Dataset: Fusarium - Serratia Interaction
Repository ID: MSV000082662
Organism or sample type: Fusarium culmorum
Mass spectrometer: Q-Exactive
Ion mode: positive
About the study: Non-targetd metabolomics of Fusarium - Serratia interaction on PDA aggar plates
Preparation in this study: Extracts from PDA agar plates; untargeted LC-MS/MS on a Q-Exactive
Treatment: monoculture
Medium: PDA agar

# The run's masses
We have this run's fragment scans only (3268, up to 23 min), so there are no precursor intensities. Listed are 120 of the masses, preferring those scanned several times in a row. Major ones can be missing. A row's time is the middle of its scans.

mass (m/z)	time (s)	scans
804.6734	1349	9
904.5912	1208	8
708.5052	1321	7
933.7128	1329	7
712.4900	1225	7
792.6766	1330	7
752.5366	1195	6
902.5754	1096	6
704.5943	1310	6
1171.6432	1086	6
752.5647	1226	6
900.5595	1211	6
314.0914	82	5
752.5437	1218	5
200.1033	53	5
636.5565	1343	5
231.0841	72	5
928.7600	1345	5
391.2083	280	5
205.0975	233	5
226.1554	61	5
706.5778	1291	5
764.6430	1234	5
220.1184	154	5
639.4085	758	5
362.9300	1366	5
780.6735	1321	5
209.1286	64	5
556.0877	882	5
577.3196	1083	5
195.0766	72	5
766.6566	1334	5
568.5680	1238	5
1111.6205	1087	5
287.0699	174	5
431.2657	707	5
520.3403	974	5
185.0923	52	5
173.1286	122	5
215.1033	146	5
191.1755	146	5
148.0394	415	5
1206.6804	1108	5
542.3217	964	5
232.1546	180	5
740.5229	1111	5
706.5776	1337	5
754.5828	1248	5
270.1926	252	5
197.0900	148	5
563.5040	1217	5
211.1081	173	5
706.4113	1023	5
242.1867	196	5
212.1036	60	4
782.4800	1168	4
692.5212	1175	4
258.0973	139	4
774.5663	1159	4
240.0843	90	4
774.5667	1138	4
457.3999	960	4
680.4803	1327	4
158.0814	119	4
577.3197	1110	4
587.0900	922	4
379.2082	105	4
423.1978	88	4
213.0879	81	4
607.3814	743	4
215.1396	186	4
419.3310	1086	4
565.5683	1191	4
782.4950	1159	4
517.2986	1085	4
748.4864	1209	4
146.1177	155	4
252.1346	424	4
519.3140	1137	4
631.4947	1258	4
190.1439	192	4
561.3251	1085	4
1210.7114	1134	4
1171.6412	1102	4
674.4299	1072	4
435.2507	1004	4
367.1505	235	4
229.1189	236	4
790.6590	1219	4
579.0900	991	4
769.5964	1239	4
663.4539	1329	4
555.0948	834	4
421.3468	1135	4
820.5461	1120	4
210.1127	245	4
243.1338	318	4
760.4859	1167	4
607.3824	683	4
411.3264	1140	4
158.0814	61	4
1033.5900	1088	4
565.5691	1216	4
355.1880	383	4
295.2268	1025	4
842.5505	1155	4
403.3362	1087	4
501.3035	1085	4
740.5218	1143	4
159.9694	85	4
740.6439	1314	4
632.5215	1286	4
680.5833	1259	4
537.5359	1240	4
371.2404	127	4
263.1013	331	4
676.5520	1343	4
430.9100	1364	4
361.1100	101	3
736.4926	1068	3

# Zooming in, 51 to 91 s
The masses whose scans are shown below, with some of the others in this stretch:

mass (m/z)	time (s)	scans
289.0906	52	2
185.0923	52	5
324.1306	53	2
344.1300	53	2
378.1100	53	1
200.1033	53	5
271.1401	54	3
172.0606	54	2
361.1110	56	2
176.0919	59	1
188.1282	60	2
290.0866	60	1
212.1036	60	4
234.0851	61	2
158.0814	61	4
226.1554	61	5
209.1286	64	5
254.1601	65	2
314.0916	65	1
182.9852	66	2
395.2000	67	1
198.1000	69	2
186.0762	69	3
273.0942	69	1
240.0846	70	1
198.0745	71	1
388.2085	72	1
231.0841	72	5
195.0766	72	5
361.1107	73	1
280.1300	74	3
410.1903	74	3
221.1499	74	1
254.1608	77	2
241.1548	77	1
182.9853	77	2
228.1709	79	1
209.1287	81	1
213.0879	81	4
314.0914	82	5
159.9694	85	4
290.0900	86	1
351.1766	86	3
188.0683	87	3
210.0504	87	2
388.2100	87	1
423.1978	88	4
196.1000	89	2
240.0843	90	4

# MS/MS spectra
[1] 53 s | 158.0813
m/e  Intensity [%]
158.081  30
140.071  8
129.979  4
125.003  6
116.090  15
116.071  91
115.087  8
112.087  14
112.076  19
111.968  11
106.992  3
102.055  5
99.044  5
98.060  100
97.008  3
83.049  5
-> The ion is C7H12NO3+.
Candidates for C7H11NO3 [M+H]+, with the chance of each:
- N-acetylproline, CC(=O)N1CCCC1C(=O)O (0.13)
- 1-acetylpyrrolidine-3-carboxylic acid, CC(=O)N1CCC(C(=O)O)C1 (0.05)
- not listed (0.82)
Annotated peaks:
- 83.049 = C5H7O+ (C2H5NO2 lost)
- 98.060 = C5H8NO+ (C2H4O2 lost)
- 99.044 = C5H7O2+ (C2H5NO lost)
- 102.055 = C4H8NO2+ (C3H4O lost)
- 112.076 = C6H10NO+ (CH2O2 lost)
- 116.071 = C5H10NO2+ (C2H2O lost)
- 140.071 = C7H10NO2+ (H2O lost)
- 158.081 = C7H12NO3+ (precursor)

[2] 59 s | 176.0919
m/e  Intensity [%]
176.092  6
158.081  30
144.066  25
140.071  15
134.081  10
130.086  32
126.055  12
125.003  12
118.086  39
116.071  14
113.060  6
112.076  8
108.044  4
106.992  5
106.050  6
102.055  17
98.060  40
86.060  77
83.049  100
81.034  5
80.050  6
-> Likely formula C7H13NO4 ([M+H]+, ion C7H14NO4+).
Annotated peaks:
- 80.050 = C5H6N+
- 81.034 = C5H5O+
- 83.049 = C5H7O+ (C2H7NO3 lost)
- 86.060 = C4H8NO+ (C3H6O3 lost)
- 98.060 = C5H8NO+ (C2H6O3 lost)
- 102.055 = C4H8NO2+ (C3H6O2 lost)
- 106.050 = C3H8NO3+ (C4H6O lost)
- 108.044 = C6H6NO+
- 112.076 = C6H10NO+ (CH2O2 + H2O lost)
- 113.060 = C6H9O2+ (CH5NO2 lost)
- 116.071 = C5H10NO2+ (C2H4O2 lost)
- 118.086 = C5H12NO2+ (C2H2O2 lost)
- 126.055 = C6H8NO2+
- 130.086 = C6H12NO2+ (CH2O2 lost)
- 134.081 = C5H12NO3+ (C2H2O lost)
- 140.071 = C7H10NO2+ (2 H2O lost)
- 144.066 = C6H10NO3+ (CH4O lost)
- 158.081 = C7H12NO3+ (H2O lost)
- 176.092 = C7H14NO4+ (precursor)

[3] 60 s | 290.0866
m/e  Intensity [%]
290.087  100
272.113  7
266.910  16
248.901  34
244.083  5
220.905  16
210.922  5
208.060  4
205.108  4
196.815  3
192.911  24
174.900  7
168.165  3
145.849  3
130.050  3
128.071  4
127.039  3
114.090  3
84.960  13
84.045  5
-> Best ion formula, uncertain: C11H16NO8+. This scan alone may not settle the call.

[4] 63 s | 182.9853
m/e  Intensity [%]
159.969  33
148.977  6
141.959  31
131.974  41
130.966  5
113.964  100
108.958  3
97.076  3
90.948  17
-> Likely inorganic or metal-containing ion.

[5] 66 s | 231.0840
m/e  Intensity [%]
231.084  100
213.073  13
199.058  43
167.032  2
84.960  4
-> The ion is C8H16NaO6+. This scan alone may not settle the call.
Annotated peaks:
- 199.058 = C7H12NaO5+ (CH4O lost)
- 213.073 = C8H14NaO5+ (H2O lost)
- 231.084 = C8H16NaO6+ (precursor)

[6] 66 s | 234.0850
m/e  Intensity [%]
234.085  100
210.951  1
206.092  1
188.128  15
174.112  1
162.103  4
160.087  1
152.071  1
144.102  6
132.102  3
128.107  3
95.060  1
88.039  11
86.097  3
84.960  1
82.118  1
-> The ion is C9H13N3NaO3+. Another ion of the same compound would help confirm this.

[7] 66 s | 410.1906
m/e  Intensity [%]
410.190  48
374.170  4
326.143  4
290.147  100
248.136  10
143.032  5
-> Likely formula C17H29N3O7 ([M+Na]+, ion C17H29N3NaO7+). Another ion of the same compound would help confirm this.
Annotated peaks:
- 143.032 = C4H8NaO4+
- 248.136 = C11H19N3NaO2+
- 290.147 = C13H21N3NaO3+
- 410.190 = C17H29N3NaO7+ (precursor)

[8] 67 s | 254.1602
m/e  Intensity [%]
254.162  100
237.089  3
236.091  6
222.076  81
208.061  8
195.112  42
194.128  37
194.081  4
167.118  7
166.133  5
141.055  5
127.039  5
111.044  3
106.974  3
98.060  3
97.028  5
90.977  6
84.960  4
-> Best ion formula, uncertain: C11H20N5O2+. This scan alone may not settle the call.

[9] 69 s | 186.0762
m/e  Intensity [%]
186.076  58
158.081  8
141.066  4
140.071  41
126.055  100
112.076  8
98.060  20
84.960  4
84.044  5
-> The ion is C8H12NO4+.
Candidates for C8H13NO5 [M+H-H2O]+, with the chance of each:
- 2-(2-oxopropylamino)pentanedioic acid, CC(=O)CNC(CCC(=O)O)C(=O)O (0.32)
- not listed (0.68)
Annotated peaks:
- 84.044 = C4H6NO+
- 98.060 = C5H8NO+ (C3H4O3 lost)
- 112.076 = C6H10NO+ (C2H2O3 lost)
- 126.055 = C6H8NO2+ (C2H4O2 lost)
- 140.071 = C7H10NO2+ (CH2O2 lost)
- 158.081 = C7H12NO3+ (CO lost)
- 186.076 = C8H12NO4+ (precursor)

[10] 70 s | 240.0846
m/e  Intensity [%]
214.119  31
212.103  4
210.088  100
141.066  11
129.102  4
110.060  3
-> The ion is C9H15NNaO5+. Another ion of the same compound would help confirm this.

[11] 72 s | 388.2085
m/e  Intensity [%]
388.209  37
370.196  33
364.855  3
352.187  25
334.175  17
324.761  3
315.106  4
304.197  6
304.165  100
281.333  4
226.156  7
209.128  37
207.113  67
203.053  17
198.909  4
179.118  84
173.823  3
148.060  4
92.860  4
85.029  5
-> Appears at about the same time as scan 7, and the two masses fit one molecule, C17H29N3O7, as [M+Na]+ there and [M+H]+ here. The ion is then C17H30N3O7+.
Candidates for C17H29N3O7 [M+H]+, with the chance of each:
- O=C(CNCCCCC1NC(=O)C2CCCN2C1=O)C(O)C(O)C(O)CO (in silico) (0.15)
- not listed (0.85)
Annotated peaks:
- 85.029 = C4H5O2+
- 148.060 = C5H10NO4+
- 179.118 = C10H15N2O+
- 203.053 = C6H9N3O5+•
- 207.113 = C11H15N2O2+
- 209.128 = C11H17N2O2+
- 226.156 = C11H20N3O2+
- 304.165 = C16H22N3O3+
- 334.175 = C17H24N3O4+ (3 H2O lost)
- 352.187 = C17H26N3O5+ (2 H2O lost)
- 370.196 = C17H28N3O6+ (H2O lost)
- 388.209 = C17H30N3O7+ (precursor)

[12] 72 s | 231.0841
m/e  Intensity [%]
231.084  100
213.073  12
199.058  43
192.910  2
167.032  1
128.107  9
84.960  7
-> The ion is C8H16NaO6+.
Annotated peaks:
- 199.058 = C7H12NaO5+ (CH4O lost)
- 213.073 = C8H14NaO5+ (H2O lost)
- 231.084 = C8H16NaO6+ (precursor)

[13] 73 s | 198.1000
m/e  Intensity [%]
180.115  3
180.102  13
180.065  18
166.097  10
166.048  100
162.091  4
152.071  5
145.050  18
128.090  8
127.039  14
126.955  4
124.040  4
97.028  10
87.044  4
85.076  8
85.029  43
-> By mass alone: 127.039 C6H7O3+, 85.076 C4H9N2+.

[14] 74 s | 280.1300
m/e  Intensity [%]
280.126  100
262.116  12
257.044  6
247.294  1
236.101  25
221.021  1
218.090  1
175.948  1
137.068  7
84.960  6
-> Best ion formula, uncertain: C11H19N3NaO4+.
Annotated peaks:
- 137.068 = C5H10N2NaO+
- 218.090 = C9H13N3NaO2+ (C2H6O2 lost)
- 236.101 = C9H15N3NaO3+ (C2H4O lost)
- 262.116 = C11H17N3NaO3+ (H2O lost)
- 280.126 = C11H19N3NaO4+ (precursor)

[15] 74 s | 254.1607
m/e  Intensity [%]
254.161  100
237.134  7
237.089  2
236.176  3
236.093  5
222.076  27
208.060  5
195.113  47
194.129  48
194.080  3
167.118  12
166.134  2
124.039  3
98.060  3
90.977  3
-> Likely formula C11H19N5O2 ([M+H]+, ion C11H20N5O2+). This scan alone may not settle the call.
Candidates for C11H19N5O2 [M+H]+, with the chance of each:
- Verpacamide A, NC(N)=NCCCC1NC(=O)C2CCCN2C1=O (0.42)
- not listed (0.58)
Annotated peaks:
- 98.060 = C5H8NO+
- 124.039 = C6H6NO2+
- 166.134 = C9H16N3+ (C2H4N2O2 lost)
- 167.118 = C9H15N2O+ (C2H5N3O lost)
- 194.129 = C10H16N3O+ (CH4N2O lost)
- 195.113 = C10H15N2O2+ (CH5N3 lost)
- 237.134 = C11H17N4O2+ (NH3 lost)
- 254.161 = C11H20N5O2+ (precursor)

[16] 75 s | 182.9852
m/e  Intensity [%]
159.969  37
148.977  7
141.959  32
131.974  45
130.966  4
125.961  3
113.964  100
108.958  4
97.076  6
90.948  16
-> Likely inorganic or metal-containing ion.

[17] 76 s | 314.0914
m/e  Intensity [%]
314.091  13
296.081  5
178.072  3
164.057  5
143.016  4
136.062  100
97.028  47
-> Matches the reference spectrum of 5'-Deoxy-5'-(methylsulfinyl)adenosine. Formula C11H15N5O4S, ion [M+H]+, structure CS(=O)CC1OC(n2cnc3c(N)ncnc32)C(O)C1O.
Annotated peaks:
- 97.028 = C5H5O2+
- 136.062 = C5H6N5+ protonated adenine
- 143.016 = C6H7O2S+
- 164.057 = C6H6N5O+
- 178.072 = C7H8N5O+
- 314.091 = C11H16N5O4S+ (precursor)

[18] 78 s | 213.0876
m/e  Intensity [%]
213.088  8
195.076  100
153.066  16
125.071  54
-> Tentatively O=C(O)CC1NC(=O)C2CCCN2C1=O or a related isomer (C9H12N2O4, [M+H]+).
Annotated peaks:
- 125.071 = C6H9N2O+ (C3H4O3 lost)
- 153.066 = C7H9N2O2+ (C2H4O2 lost)
- 195.076 = C9H11N2O3+ (H2O lost)
- 213.088 = C9H13N2O4+ (precursor)

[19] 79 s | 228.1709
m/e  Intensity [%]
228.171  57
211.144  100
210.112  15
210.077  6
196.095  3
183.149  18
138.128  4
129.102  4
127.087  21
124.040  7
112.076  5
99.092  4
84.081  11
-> Likely formula C11H21N3O2 ([M+H]+, ion C11H22N3O2+).
Candidates for C11H21N3O2 [M+H]+, with the chance of each:
- 3-(4-aminobutyl)-6-propan-2-ylpiperazine-2,5-dione, CC(C)C1NC(=O)C(CCCCN)NC1=O (in silico) (0.18)
- not listed (0.82)
Annotated peaks:
- 84.081 = C5H10N+
- 112.076 = C6H10NO+
- 124.040 = C6H6NO2+
- 127.087 = C6H11N2O+
- 183.149 = C10H19N2O+ (CH3NO lost)
- 211.144 = C11H19N2O2+ (NH3 lost)
- 228.171 = C11H22N3O2+ (precursor)

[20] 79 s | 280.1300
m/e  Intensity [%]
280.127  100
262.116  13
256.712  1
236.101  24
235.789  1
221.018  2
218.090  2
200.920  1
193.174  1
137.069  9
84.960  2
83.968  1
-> Best ion formula, uncertain: C11H19N3NaO4+.
Annotated peaks:
- 137.069 = C5H10N2NaO+
- 218.090 = C9H13N3NaO2+ (C2H6O2 lost)
- 236.101 = C9H15N3NaO3+ (C2H4O lost)
- 262.116 = C11H17N3NaO3+ (H2O lost)
- 280.127 = C11H19N3NaO4+ (precursor)

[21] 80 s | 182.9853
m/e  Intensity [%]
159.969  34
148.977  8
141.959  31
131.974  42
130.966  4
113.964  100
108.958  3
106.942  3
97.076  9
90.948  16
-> Likely inorganic or metal-containing ion.

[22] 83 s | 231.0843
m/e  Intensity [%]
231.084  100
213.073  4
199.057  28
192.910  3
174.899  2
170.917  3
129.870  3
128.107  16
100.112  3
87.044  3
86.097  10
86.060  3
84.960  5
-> Losses from the precursor: H2O to 213.073, CH4O to 199.057. By mass alone: 87.044 C4H7O2+, 86.060 C4H8NO+.

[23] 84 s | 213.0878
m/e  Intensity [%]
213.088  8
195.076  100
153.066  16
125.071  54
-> Tentatively O=C(O)CC1NC(=O)C2CCCN2C1=O or a related isomer (C9H12N2O4, [M+H]+).
Annotated peaks:
- 125.071 = C6H9N2O+ (C3H4O3 lost)
- 153.066 = C7H9N2O2+ (C2H4O2 lost)
- 195.076 = C9H11N2O3+ (H2O lost)
- 213.088 = C9H13N2O4+ (precursor)

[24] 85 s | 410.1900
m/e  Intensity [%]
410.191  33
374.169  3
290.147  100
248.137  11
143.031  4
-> Likely formula C17H29N3O7 ([M+Na]+, ion C17H29N3NaO7+). Another ion of the same compound would help confirm this.
Annotated peaks:
- 248.137 = C11H19N3NaO2+
- 290.147 = C13H21N3NaO3+
- 410.191 = C17H29N3NaO7+ (precursor)

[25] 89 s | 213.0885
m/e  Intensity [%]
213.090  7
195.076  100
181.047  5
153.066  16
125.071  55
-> Tentatively O=C(O)CC1NC(=O)C2CCCN2C1=O or a related isomer (C9H12N2O4, [M+H]+).
Annotated peaks:
- 125.071 = C6H9N2O+ (C3H4O3 lost)
- 153.066 = C7H9N2O2+ (C2H4O2 lost)
- 195.076 = C9H11N2O3+ (H2O lost)
- 213.090 = C9H13N2O4+ (precursor)

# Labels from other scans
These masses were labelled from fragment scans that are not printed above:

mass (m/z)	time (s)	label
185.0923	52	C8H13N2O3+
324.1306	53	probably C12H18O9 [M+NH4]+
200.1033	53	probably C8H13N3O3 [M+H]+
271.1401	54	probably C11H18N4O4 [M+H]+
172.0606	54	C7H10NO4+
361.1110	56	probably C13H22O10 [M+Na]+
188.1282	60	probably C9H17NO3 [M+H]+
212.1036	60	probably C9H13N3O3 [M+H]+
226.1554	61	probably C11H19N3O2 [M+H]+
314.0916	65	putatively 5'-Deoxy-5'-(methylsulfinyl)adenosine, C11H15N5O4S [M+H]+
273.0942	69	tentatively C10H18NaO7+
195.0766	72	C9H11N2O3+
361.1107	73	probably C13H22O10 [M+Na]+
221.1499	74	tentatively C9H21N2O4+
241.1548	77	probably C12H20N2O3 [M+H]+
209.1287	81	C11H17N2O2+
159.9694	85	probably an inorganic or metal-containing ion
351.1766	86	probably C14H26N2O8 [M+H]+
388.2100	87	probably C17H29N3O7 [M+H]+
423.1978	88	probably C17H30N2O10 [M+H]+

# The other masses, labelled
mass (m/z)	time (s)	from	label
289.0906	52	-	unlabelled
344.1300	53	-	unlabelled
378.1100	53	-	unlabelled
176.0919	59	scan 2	probably C7H13NO4 [M+H]+
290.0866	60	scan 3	tentatively C11H16NO8+
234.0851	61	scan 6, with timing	probably [M+Na]+ of the molecule that gives 212.1036 (C9H13N3O3)
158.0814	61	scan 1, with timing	probably [M+H-H2O]+ of the molecule that gives 176.0919 (C7H13NO4)
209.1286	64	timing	probably [M+H-NH3]+ of the molecule that gives 226.1554 (C11H19N3O2)
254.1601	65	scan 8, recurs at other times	tentatively C11H20N5O2+ (perhaps background, or a peak's tail)
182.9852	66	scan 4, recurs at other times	probably an inorganic or metal-containing ion (perhaps background, or a peak's tail)
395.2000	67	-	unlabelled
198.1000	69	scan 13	unlabelled
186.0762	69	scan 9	C8H12NO4+
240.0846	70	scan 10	probably C9H15NNaO5+
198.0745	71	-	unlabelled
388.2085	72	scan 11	probably C17H29N3O7 [M+H]+
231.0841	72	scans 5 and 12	probably C8H16NaO6+
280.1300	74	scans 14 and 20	tentatively C11H19N3NaO4+
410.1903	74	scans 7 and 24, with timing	probably [M+Na]+ of the molecule that gives 388.2085 (C17H29N3O7)
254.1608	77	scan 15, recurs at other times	probably C11H19N5O2 [M+H]+ (perhaps background, or a peak's tail)
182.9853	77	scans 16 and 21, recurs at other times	probably an inorganic or metal-containing ion (perhaps background, or a peak's tail)
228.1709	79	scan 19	probably C11H21N3O2 [M+H]+
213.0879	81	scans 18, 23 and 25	tentatively O=C(O)CC1NC(=O)C2CCCN2C1=O or an isomer, C9H12N2O4 [M+H]+
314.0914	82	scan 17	putatively 5'-Deoxy-5'-(methylsulfinyl)adenosine, C11H15N5O4S [M+H]+
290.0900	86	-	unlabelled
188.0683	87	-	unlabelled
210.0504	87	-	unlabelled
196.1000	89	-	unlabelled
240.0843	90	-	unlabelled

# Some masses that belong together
- At 59 s, 2 masses probably come from one molecule, C7H13NO4: 176.0919 [M+H]+ and 158.0814 [M+H-H2O]+.
- At 60 s, 2 masses probably come from one molecule, C9H13N3O3: 212.1036 [M+H]+ and 234.0851 [M+Na]+.
- At 61 s, 2 masses probably come from one molecule, C11H19N3O2: 226.1554 [M+H]+ and 209.1286 [M+H-NH3]+.
- At 72 s, 2 masses probably come from one molecule, C17H29N3O7: 388.2085 [M+H]+ and 410.1903 [M+Na]+.